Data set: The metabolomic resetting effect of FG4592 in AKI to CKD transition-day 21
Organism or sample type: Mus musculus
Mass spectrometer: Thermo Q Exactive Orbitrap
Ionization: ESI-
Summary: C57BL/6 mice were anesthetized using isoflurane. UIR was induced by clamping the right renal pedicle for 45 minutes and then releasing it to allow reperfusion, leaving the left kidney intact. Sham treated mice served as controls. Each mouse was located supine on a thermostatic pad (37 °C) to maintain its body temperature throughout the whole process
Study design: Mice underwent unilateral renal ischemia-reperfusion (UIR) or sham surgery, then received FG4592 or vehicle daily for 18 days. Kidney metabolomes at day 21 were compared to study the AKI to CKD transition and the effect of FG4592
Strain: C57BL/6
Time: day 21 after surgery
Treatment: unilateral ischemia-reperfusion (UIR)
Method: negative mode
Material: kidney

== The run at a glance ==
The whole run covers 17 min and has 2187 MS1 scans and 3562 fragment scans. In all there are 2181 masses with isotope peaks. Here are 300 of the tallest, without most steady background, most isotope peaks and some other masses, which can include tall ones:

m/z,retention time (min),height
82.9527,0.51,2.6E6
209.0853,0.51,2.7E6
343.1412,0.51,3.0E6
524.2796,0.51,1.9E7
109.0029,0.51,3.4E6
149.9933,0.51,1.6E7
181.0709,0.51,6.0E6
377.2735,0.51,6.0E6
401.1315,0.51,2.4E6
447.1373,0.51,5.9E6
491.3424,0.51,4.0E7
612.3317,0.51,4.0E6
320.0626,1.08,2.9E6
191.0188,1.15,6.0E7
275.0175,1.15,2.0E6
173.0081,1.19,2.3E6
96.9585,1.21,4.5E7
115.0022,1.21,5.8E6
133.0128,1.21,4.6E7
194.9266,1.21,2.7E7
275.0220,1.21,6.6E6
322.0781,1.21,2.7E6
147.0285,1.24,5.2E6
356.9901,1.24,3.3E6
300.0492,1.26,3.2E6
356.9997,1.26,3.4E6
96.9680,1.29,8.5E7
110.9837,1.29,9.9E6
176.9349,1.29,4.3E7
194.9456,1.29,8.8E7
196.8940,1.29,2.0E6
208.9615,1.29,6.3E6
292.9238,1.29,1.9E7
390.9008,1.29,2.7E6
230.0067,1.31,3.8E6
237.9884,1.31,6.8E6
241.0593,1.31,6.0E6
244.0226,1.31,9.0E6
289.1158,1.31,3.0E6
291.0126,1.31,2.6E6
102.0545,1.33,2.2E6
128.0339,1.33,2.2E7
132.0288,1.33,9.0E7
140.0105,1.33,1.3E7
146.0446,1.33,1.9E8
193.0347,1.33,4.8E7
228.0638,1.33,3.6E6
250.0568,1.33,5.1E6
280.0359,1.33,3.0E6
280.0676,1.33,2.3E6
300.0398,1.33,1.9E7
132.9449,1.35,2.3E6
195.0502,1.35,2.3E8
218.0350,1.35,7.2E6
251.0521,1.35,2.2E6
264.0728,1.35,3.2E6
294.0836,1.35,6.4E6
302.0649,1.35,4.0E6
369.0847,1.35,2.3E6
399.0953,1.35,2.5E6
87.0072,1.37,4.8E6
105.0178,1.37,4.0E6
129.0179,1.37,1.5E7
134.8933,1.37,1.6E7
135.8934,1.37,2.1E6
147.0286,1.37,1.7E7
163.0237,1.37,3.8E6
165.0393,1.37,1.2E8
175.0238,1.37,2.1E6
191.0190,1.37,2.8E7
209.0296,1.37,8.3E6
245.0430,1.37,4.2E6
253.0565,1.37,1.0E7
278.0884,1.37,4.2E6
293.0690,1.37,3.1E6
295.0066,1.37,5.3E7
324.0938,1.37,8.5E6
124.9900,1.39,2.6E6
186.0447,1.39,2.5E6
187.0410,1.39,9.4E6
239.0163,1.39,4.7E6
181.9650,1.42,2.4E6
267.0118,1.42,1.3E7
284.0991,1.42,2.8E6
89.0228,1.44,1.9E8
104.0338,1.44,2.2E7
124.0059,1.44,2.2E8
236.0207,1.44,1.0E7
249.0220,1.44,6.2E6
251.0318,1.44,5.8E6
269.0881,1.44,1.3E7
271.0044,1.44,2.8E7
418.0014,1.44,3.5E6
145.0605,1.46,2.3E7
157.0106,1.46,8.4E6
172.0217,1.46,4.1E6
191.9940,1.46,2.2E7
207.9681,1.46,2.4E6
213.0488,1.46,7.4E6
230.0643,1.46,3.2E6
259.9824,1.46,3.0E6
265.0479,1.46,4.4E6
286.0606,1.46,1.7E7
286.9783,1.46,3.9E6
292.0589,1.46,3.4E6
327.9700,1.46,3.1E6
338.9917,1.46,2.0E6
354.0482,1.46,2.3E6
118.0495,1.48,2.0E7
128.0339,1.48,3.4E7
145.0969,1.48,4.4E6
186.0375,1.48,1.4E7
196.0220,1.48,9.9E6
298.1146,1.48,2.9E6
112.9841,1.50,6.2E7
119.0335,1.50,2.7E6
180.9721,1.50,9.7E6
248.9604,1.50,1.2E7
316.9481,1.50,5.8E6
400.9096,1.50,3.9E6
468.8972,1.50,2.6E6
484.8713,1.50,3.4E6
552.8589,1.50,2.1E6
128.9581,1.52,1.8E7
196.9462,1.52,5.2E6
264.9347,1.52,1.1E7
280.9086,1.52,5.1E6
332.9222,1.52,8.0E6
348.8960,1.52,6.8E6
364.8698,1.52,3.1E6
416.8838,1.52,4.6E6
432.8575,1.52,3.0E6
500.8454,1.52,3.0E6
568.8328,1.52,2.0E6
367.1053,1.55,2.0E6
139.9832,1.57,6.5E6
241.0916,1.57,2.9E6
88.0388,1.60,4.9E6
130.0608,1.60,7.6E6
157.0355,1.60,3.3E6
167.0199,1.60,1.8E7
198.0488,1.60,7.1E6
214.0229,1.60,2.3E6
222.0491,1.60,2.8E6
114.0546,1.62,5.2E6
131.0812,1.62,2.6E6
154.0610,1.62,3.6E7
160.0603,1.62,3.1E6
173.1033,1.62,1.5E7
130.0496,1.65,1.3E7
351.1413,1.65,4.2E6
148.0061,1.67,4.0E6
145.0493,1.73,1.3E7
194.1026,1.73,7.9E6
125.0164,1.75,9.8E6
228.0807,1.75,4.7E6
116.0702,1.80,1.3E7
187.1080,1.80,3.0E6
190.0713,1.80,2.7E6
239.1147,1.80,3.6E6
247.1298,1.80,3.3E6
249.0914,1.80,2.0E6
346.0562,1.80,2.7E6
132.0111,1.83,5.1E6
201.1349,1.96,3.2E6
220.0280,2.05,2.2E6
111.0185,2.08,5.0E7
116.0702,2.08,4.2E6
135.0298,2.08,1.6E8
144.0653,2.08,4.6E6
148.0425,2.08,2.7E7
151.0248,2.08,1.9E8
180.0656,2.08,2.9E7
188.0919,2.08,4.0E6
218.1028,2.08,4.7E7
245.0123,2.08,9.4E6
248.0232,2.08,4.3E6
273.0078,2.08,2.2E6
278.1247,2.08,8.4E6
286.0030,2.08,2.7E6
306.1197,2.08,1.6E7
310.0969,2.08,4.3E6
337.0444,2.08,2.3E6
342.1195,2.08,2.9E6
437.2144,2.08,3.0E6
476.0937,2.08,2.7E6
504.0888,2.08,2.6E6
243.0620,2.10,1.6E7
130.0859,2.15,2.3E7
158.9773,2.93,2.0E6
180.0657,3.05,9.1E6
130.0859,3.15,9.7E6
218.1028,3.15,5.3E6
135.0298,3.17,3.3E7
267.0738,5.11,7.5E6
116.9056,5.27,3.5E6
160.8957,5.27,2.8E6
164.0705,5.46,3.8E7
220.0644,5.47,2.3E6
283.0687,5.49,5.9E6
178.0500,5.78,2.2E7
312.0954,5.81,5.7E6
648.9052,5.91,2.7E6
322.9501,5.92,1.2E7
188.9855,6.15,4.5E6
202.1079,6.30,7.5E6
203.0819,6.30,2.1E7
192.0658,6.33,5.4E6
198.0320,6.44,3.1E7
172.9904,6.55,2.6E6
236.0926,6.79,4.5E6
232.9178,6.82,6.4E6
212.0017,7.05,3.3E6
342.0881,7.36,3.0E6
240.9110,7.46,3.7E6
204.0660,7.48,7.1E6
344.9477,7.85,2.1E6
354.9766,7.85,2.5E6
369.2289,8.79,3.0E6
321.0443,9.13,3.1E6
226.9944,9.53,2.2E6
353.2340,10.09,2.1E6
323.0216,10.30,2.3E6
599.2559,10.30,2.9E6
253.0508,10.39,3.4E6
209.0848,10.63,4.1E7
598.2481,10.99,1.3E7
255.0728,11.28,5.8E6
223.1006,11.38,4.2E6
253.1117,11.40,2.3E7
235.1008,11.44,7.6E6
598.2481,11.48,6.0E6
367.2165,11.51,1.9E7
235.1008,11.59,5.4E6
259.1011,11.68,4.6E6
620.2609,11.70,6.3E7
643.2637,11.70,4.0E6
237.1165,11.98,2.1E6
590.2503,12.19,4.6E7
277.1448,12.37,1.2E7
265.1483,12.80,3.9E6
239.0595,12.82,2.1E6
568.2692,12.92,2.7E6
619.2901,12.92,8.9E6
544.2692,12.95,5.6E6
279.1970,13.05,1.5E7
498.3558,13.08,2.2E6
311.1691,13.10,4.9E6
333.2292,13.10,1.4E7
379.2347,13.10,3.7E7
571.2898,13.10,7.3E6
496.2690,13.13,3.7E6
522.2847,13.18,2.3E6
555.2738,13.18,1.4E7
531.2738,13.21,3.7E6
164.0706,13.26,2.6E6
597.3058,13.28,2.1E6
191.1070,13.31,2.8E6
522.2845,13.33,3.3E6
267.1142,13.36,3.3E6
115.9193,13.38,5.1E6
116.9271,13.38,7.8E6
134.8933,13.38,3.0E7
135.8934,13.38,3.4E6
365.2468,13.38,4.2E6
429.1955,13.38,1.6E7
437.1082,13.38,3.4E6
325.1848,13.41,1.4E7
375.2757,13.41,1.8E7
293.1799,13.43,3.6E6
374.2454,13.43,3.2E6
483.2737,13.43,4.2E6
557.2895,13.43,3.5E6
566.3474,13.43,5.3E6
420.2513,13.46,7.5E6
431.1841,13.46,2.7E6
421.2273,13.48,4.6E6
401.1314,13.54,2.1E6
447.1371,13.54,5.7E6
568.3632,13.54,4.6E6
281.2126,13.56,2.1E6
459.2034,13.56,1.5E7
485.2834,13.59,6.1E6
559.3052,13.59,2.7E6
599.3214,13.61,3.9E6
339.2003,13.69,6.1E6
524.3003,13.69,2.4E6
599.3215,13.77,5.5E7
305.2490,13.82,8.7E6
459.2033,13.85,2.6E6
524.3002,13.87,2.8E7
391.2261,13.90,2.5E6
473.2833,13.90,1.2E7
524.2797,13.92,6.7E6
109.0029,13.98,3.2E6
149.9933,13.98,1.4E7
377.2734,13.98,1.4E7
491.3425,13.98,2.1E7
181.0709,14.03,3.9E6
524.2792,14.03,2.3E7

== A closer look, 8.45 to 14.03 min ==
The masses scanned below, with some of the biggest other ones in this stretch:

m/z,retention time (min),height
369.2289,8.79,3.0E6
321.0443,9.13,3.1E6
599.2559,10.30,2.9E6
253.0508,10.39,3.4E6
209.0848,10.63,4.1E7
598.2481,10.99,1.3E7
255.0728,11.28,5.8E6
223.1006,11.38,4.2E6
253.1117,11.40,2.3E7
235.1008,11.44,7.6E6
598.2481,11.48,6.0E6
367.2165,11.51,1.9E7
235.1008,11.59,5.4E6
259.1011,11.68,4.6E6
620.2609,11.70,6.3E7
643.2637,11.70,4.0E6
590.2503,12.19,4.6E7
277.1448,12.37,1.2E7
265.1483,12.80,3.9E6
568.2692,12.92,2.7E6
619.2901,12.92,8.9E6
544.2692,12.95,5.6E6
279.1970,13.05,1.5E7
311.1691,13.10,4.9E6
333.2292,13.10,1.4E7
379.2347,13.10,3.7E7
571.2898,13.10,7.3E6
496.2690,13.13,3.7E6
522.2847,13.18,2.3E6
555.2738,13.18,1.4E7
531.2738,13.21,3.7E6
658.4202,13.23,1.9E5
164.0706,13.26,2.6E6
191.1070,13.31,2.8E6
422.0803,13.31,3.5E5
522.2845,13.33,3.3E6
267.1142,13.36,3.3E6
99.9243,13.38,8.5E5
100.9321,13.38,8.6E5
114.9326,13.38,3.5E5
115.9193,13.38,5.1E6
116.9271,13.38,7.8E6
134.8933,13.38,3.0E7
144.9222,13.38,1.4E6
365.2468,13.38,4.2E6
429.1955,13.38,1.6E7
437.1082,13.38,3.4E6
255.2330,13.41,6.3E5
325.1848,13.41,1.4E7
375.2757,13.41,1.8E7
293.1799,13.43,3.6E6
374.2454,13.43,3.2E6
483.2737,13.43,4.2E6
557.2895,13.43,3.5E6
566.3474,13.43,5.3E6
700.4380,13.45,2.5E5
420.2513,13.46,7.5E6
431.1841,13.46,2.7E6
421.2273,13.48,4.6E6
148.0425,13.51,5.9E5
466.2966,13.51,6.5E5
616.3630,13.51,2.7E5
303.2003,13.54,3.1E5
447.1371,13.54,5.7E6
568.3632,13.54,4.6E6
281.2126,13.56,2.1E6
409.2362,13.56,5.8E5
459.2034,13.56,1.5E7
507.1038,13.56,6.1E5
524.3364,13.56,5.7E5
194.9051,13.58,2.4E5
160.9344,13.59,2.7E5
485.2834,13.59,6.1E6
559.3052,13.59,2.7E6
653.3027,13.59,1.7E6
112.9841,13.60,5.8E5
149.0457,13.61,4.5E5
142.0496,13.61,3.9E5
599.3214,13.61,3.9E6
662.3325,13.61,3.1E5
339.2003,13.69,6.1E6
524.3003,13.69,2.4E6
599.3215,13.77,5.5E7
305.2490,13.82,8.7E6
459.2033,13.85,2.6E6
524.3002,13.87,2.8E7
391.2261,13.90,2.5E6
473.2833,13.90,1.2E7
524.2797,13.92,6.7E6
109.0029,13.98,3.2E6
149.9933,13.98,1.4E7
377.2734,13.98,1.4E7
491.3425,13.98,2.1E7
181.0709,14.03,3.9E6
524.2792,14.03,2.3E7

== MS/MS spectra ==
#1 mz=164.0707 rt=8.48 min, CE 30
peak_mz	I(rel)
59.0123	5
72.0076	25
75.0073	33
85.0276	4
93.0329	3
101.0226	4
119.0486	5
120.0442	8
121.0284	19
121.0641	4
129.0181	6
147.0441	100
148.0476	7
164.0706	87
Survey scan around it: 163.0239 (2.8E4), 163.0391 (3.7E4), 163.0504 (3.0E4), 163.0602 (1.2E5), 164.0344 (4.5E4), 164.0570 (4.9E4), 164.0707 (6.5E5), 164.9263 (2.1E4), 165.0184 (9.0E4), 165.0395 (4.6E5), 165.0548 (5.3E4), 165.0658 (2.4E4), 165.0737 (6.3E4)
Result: [M-H]- of C9H11NO2; best candidate, uncertain: Phenylalanine, NC(Cc1ccccc1)C(=O)O. Likely class: Carboxylic acids and derivatives.
Chance of each structure for C9H11NO2 [M-H]-: Phenylalanine, NC(Cc1ccccc1)C(=O)O (0.53) | not listed (0.47)

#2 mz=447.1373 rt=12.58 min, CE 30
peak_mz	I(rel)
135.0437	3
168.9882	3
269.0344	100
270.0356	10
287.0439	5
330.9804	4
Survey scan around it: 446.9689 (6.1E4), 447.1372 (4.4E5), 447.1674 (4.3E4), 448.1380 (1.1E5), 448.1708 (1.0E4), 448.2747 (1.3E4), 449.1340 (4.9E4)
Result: Ranked ion formulas (unconfirmed): C16H23N4O11- 0.21.

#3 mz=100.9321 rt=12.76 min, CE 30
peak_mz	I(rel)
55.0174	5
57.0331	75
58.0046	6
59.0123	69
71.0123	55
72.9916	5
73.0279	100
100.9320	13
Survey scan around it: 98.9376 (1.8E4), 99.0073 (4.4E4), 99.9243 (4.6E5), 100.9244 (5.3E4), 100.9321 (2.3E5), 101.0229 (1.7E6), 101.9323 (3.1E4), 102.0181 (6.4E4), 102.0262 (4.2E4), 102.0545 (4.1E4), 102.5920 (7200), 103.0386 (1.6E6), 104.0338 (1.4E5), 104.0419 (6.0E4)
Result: Unknown. The spectrum may be mixed.

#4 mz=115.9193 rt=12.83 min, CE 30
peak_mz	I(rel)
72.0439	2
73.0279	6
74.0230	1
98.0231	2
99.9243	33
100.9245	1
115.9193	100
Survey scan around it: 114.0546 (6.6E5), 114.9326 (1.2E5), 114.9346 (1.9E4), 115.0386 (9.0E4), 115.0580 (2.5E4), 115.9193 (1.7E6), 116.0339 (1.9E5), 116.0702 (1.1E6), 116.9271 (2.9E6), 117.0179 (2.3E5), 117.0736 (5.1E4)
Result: Likely inorganic or metal-containing ion.

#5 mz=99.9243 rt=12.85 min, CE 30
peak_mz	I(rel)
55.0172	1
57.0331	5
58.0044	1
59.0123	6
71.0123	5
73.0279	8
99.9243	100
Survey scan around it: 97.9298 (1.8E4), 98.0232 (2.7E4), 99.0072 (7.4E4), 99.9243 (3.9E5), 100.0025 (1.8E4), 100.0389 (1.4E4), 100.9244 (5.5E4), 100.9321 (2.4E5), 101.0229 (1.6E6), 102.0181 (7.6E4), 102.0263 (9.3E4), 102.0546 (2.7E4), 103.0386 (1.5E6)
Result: Not annotated.

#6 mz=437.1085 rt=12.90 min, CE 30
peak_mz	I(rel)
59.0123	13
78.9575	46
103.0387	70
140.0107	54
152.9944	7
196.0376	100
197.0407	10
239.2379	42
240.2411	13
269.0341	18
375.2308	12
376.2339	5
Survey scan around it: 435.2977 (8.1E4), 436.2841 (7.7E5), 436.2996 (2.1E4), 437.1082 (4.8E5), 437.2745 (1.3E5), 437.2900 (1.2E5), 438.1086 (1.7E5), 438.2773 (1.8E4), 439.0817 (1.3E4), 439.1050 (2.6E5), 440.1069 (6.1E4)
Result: Ranked ion formulas (unconfirmed): C20H22ClN2O7- 0.19; C17H26ClN2O7S- 0.08. Small ions: 103.0387 C4H7O3-, 59.0123 C2H3O2-.

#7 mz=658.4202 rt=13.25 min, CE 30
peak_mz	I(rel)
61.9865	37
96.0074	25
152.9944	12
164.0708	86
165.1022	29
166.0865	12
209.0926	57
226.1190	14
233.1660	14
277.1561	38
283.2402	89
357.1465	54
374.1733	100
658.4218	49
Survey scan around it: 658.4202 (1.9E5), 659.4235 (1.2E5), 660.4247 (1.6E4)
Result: Ranked ion formulas (unconfirmed): C38H61NO6P- 0.29.

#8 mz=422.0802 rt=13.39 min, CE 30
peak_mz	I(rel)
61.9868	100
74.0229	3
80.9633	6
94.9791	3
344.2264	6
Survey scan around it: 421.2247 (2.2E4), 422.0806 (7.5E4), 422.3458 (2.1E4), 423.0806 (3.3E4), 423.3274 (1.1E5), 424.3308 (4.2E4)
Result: Likely inorganic or metal-containing ion.

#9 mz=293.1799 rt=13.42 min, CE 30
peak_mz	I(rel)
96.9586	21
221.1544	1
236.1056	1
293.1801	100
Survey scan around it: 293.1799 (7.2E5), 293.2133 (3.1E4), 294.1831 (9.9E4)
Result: Tentatively Myristyl sulfate, CCCCCCCCCCCCCCOS(=O)(=O)O or a related isomer (C14H30O4S, [M-H]-). Likely class: Organic sulfuric acids and derivatives.

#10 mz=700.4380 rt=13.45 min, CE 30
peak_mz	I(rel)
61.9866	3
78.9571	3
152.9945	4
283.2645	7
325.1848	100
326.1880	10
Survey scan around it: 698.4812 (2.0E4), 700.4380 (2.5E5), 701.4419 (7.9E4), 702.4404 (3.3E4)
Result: Ranked ion formulas (unconfirmed): C33H67NO12P- 0.59; C40H63NO7P- 0.09.

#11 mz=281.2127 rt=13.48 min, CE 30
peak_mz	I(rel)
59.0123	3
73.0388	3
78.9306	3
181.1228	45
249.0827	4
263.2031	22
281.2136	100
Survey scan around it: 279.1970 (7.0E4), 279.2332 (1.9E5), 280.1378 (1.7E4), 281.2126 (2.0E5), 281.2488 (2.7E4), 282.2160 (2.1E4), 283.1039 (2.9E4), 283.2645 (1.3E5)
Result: Mass differences fit H2O to 263.2031. Small ions: 73.0388 C2H5N2O-, 59.0123 C2H3O2-.

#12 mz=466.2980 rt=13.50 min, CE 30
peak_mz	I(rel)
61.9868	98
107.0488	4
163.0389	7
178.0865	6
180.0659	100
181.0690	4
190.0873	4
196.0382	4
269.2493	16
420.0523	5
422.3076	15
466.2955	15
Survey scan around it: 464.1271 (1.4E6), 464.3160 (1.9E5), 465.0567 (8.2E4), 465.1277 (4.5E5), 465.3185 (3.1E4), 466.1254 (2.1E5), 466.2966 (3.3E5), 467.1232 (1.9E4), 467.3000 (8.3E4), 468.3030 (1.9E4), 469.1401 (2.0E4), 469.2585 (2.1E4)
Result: Ranked ion formulas (unconfirmed): C26H44NO4S- 0.61. Mass differences fit CO2 to 422.3076.

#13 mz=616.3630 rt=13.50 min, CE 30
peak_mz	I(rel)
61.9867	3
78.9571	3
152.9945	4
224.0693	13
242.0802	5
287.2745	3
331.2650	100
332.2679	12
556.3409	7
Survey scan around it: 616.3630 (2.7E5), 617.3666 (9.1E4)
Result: A weak lead: LPC 22:4, C30H54NO7P, [M+HCOO]-.

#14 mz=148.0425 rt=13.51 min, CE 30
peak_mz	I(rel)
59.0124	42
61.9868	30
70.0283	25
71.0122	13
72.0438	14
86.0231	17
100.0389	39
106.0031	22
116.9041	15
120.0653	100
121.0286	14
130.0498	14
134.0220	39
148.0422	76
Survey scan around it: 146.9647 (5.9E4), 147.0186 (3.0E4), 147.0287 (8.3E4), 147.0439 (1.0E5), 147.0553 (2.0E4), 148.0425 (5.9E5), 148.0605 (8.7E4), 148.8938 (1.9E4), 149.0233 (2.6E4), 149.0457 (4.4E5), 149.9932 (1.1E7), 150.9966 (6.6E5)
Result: Mass differences fit CH4S to 100.0389. Small ions: 86.0231 C3H4NO2-, 72.0438 C3H6NO-, 71.0122 C3H3O2-, 70.0283 C3H4NO-, 59.0124 C2H3O2-.

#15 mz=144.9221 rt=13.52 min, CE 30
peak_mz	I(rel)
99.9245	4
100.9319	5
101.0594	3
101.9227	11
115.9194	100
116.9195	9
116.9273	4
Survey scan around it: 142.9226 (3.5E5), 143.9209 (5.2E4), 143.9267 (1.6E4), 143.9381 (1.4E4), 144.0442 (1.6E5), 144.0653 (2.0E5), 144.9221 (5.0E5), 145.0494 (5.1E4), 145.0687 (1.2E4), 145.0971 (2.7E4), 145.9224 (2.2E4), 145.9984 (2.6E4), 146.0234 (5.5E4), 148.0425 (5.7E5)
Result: Likely inorganic or metal-containing ion.

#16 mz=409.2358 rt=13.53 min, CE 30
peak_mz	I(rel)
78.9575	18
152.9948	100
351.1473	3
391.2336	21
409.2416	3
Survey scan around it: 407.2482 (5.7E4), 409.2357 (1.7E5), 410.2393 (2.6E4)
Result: Probably LPA 16:0, C19H39O7P, as [M-H]-.

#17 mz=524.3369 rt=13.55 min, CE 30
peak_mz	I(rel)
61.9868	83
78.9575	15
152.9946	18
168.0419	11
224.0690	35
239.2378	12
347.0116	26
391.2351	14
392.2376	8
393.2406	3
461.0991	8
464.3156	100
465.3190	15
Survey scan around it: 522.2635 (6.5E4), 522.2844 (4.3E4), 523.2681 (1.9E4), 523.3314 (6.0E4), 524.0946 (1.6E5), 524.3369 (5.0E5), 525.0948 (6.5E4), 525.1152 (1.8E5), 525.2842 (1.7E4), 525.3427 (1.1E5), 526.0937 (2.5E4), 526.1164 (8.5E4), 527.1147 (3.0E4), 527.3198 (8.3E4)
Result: Composition C25H51NO8P-; not identified further. A better scan would help confirm this.

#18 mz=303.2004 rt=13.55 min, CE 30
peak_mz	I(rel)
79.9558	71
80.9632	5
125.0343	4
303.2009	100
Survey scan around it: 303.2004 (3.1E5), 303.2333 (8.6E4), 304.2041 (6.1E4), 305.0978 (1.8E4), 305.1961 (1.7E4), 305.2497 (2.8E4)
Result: Ranked ion formulas (unconfirmed): C16H31O3S- 0.38.

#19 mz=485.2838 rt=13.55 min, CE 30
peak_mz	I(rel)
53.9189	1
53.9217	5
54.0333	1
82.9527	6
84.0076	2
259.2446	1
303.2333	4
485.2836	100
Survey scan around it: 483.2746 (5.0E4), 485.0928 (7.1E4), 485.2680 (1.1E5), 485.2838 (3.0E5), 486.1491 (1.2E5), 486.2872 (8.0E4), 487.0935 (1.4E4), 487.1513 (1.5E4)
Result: Small ions: 84.0076 C3H2NO2-, 54.0333 C3H4N-.

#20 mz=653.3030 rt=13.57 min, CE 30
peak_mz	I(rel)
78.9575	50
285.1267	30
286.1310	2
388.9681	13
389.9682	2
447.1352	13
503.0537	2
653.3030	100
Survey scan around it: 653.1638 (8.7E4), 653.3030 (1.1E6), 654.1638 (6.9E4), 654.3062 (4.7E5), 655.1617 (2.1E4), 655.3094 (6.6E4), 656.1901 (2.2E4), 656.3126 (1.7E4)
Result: Ranked ion formulas (unconfirmed): C33H50O11P- 0.29.

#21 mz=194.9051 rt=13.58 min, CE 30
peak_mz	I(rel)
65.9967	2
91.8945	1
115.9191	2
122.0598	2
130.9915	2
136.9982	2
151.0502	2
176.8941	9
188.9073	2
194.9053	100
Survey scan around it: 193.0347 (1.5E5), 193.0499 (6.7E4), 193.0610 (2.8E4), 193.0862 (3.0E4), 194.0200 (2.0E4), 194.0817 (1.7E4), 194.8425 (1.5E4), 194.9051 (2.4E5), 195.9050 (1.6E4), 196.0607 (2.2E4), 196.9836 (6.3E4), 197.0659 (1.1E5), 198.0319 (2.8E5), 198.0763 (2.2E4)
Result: Likely inorganic or metal-containing ion. A better scan would help confirm this.

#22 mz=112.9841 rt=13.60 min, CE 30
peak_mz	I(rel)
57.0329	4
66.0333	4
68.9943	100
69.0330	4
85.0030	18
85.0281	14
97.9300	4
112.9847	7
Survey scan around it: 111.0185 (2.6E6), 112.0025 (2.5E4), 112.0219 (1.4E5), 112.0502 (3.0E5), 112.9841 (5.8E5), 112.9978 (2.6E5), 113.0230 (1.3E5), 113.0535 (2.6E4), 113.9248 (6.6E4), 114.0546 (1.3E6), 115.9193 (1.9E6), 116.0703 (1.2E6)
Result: [M-H]- of C2HF3O2, probably Trifluoroacetic acid, O=C(O)C(F)(F)F. A better scan would help confirm this.
Chance of each structure for C2HF3O2 [M-H]-: Trifluoroacetic acid, O=C(O)C(F)(F)F (0.77) | not listed (0.23)

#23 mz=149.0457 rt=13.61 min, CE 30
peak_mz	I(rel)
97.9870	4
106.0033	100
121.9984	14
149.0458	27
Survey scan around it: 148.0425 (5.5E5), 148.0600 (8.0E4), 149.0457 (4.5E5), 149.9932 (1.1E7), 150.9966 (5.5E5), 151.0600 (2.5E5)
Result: Composition C5H9O5-; not identified further. This ion alone may not settle the call. Much of the strong signal is not assigned to this ion.

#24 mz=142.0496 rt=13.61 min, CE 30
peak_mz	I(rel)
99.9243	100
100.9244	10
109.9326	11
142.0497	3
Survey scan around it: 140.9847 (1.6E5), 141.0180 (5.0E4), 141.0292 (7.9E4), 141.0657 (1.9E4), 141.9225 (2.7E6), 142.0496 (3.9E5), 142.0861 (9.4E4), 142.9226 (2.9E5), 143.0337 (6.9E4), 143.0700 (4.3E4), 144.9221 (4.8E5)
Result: Likely inorganic or metal-containing ion. The spectrum may be mixed.

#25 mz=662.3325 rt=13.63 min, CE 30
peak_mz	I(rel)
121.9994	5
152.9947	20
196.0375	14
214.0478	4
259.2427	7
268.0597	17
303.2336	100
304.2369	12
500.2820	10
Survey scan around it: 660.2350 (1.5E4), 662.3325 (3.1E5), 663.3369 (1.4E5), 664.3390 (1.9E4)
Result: C31H53NO12P-; most likely C31H54NO12P as [M-H]-. No structure assigned.
Chance of each structure for C31H54NO12P [M-H]-: CCCCCC=CCC=CCC=CCC=CCCCC(=O)OCC(O)COP(=O)(O)OCCNCC1(O)OCC(O)C(O)C1O (in silico) (0.07) | CCCCCC=CCC=CCC=CCC=CCCCC(=O)OC(CO)COP(=O)(O)OCCNCC1(O)OCC(O)C(O)C1O (in silico) (0.06) | not listed (0.87)

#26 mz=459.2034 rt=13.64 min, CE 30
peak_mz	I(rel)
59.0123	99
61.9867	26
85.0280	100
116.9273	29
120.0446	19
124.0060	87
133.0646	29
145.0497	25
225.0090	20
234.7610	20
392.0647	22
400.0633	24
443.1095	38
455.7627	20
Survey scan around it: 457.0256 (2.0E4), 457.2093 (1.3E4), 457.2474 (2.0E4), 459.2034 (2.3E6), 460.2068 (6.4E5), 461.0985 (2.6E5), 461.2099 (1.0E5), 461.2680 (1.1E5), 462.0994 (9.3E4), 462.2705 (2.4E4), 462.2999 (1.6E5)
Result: Ranked ion formulas (unconfirmed): C23H31N4O4S- 0.09. Small ions: 59.0123 C2H3O2-.

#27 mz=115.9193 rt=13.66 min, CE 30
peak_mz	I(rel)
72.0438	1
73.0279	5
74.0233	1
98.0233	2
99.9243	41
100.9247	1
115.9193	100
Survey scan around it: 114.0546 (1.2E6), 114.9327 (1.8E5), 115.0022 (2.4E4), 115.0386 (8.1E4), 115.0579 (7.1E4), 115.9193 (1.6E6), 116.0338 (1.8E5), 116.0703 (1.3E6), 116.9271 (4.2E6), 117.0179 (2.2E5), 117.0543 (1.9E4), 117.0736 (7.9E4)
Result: Likely inorganic or metal-containing ion.

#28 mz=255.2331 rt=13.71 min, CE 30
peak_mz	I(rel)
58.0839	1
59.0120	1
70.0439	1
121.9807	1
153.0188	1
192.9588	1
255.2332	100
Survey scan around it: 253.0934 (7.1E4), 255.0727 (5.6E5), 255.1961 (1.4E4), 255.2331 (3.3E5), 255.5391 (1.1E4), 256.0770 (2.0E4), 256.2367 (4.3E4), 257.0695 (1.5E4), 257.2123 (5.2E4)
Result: Tentative composition C16H31O2-. May be an in-source fragment. The spectrum may be mixed.

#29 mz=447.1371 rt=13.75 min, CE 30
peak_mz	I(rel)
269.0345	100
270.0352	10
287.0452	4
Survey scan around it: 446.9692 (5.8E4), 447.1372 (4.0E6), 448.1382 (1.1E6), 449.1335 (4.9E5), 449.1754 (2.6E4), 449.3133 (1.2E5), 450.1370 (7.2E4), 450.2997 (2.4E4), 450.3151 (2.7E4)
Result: Ranked ion formulas (unconfirmed): C25H23N2O4S- 0.25; C16H23N4O11- 0.15; C22H27N2O4S2- 0.12.

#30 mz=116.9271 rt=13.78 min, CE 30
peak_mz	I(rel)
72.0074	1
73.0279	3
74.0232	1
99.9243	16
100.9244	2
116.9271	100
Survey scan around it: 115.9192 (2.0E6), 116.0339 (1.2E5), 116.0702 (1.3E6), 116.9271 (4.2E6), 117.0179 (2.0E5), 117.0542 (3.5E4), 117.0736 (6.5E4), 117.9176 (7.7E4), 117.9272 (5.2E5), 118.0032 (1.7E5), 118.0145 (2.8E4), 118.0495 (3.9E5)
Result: No confident match or formula.

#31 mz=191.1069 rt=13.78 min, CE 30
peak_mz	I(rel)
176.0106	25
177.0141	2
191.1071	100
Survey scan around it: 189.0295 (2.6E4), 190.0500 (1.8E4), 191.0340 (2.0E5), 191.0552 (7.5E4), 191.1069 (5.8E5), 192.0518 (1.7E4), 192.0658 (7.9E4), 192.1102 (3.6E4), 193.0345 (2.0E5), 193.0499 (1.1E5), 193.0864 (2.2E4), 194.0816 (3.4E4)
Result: Tentative composition C12H15O2-.

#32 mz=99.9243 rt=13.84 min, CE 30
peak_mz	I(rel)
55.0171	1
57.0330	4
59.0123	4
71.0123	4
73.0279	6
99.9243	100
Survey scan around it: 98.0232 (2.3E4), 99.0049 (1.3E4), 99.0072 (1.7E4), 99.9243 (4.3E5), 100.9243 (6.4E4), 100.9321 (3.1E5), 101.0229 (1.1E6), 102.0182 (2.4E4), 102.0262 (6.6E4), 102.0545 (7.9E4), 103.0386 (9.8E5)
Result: Unassigned.

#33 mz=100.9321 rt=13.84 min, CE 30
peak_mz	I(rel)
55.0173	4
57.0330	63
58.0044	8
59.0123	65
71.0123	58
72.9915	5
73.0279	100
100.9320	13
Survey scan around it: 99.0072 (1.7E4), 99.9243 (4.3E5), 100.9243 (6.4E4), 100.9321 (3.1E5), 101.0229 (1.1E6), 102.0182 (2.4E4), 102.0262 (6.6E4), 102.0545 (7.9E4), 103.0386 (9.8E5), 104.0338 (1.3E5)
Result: Unknown. The spectrum may be mixed.

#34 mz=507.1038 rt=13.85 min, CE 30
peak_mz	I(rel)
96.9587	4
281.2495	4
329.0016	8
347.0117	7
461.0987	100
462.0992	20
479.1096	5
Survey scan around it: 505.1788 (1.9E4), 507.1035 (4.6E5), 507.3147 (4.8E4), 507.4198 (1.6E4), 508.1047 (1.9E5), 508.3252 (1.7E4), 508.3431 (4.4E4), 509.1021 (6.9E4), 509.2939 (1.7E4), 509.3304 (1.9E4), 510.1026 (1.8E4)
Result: Ranked ion formulas (unconfirmed): C25H19N2O10- 0.26. Mass differences fit CH2O2 to 461.0987.

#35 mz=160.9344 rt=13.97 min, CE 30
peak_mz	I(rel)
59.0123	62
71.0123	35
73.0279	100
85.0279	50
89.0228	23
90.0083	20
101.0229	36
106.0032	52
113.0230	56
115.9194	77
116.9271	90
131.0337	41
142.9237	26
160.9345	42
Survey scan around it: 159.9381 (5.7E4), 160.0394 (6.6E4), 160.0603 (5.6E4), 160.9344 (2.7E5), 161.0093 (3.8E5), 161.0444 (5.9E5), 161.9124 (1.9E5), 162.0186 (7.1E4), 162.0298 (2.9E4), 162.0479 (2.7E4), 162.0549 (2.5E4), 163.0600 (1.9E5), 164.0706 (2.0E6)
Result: Not annotated. The spectrum may be mixed.

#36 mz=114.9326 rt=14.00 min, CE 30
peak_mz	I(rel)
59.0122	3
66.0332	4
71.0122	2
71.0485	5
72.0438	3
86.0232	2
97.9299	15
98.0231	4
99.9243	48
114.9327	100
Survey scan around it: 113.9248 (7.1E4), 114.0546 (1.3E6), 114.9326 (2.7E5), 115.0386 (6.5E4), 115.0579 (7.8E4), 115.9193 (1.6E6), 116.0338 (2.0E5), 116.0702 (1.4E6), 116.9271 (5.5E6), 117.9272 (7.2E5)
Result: No confident match or formula.

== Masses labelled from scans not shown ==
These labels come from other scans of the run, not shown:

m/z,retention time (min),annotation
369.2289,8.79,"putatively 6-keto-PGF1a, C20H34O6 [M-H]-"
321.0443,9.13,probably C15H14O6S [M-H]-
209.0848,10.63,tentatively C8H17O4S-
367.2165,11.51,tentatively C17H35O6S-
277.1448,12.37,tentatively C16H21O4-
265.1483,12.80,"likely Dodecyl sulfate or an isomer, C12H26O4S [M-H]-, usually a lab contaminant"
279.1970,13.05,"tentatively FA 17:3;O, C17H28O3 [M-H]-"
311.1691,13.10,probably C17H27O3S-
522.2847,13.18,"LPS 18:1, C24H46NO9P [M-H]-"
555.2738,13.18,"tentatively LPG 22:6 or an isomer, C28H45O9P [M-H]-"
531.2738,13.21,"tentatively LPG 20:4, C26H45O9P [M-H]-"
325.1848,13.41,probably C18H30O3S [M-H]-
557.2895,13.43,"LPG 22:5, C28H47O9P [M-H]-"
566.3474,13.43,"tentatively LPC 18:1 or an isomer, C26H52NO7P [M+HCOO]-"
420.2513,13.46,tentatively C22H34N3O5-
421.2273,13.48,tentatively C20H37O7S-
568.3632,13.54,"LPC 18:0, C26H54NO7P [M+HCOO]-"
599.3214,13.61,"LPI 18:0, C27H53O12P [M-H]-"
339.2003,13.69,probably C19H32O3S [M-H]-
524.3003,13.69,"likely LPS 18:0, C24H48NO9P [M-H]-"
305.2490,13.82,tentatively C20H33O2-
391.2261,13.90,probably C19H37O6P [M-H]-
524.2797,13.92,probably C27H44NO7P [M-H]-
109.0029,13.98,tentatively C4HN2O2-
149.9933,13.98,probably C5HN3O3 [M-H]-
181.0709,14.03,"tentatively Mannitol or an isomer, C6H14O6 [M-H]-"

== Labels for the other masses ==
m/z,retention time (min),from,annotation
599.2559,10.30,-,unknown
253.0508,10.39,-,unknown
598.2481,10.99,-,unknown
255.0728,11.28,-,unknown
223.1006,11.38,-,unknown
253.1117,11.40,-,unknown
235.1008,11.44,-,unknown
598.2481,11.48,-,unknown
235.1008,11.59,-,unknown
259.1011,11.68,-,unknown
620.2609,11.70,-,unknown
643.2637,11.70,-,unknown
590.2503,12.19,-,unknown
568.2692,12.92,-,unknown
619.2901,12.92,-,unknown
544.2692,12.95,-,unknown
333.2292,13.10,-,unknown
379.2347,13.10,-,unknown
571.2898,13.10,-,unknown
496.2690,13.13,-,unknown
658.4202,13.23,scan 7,unknown
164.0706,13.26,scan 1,"tentatively Phenylalanine, C9H11NO2 [M-H]-"
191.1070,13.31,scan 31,tentatively C12H15O2-
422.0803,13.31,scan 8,probably an inorganic or metal-containing ion
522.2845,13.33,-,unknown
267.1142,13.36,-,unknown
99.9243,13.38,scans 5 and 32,unknown
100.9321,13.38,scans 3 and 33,unknown
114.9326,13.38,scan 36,unknown
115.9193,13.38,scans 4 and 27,probably an inorganic or metal-containing ion
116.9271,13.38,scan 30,unknown
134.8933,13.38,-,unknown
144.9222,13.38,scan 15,probably an inorganic or metal-containing ion
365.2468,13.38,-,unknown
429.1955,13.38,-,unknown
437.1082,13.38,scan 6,unknown
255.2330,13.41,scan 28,tentatively C16H31O2- (the spectrum may be mixed)
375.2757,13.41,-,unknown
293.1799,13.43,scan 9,"tentatively Myristyl sulfate or an isomer, C14H30O4S [M-H]-, usually a lab contaminant"
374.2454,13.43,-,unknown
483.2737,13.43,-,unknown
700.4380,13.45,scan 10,unknown
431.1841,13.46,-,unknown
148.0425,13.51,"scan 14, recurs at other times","unknown (perhaps background, or a peak's tail)"
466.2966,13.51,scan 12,unknown
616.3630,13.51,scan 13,"tentatively LPC 22:4, C30H54NO7P [M+HCOO]-"
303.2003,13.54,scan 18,unknown
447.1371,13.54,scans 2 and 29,unknown
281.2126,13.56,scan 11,unknown
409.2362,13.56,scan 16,"likely LPA 16:0, C19H39O7P [M-H]-"
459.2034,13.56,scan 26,unknown
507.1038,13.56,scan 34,unknown
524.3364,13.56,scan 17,probably C25H51NO8P-
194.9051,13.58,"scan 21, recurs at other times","probably an inorganic or metal-containing ion (perhaps background, or a peak's tail)"
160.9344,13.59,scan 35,unknown
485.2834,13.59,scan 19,unknown
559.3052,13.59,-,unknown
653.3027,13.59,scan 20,unknown
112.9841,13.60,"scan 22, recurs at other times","likely Trifluoroacetic acid, C2HF3O2 [M-H]-, usually a lab contaminant (perhaps background, or a peak's tail)"
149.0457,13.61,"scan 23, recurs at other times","probably C5H9O5- (the spectrum may be mixed) (perhaps background, or a peak's tail)"
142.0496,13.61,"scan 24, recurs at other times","probably an inorganic or metal-containing ion (perhaps background, or a peak's tail)"
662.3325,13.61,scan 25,probably C31H54NO12P [M-H]-
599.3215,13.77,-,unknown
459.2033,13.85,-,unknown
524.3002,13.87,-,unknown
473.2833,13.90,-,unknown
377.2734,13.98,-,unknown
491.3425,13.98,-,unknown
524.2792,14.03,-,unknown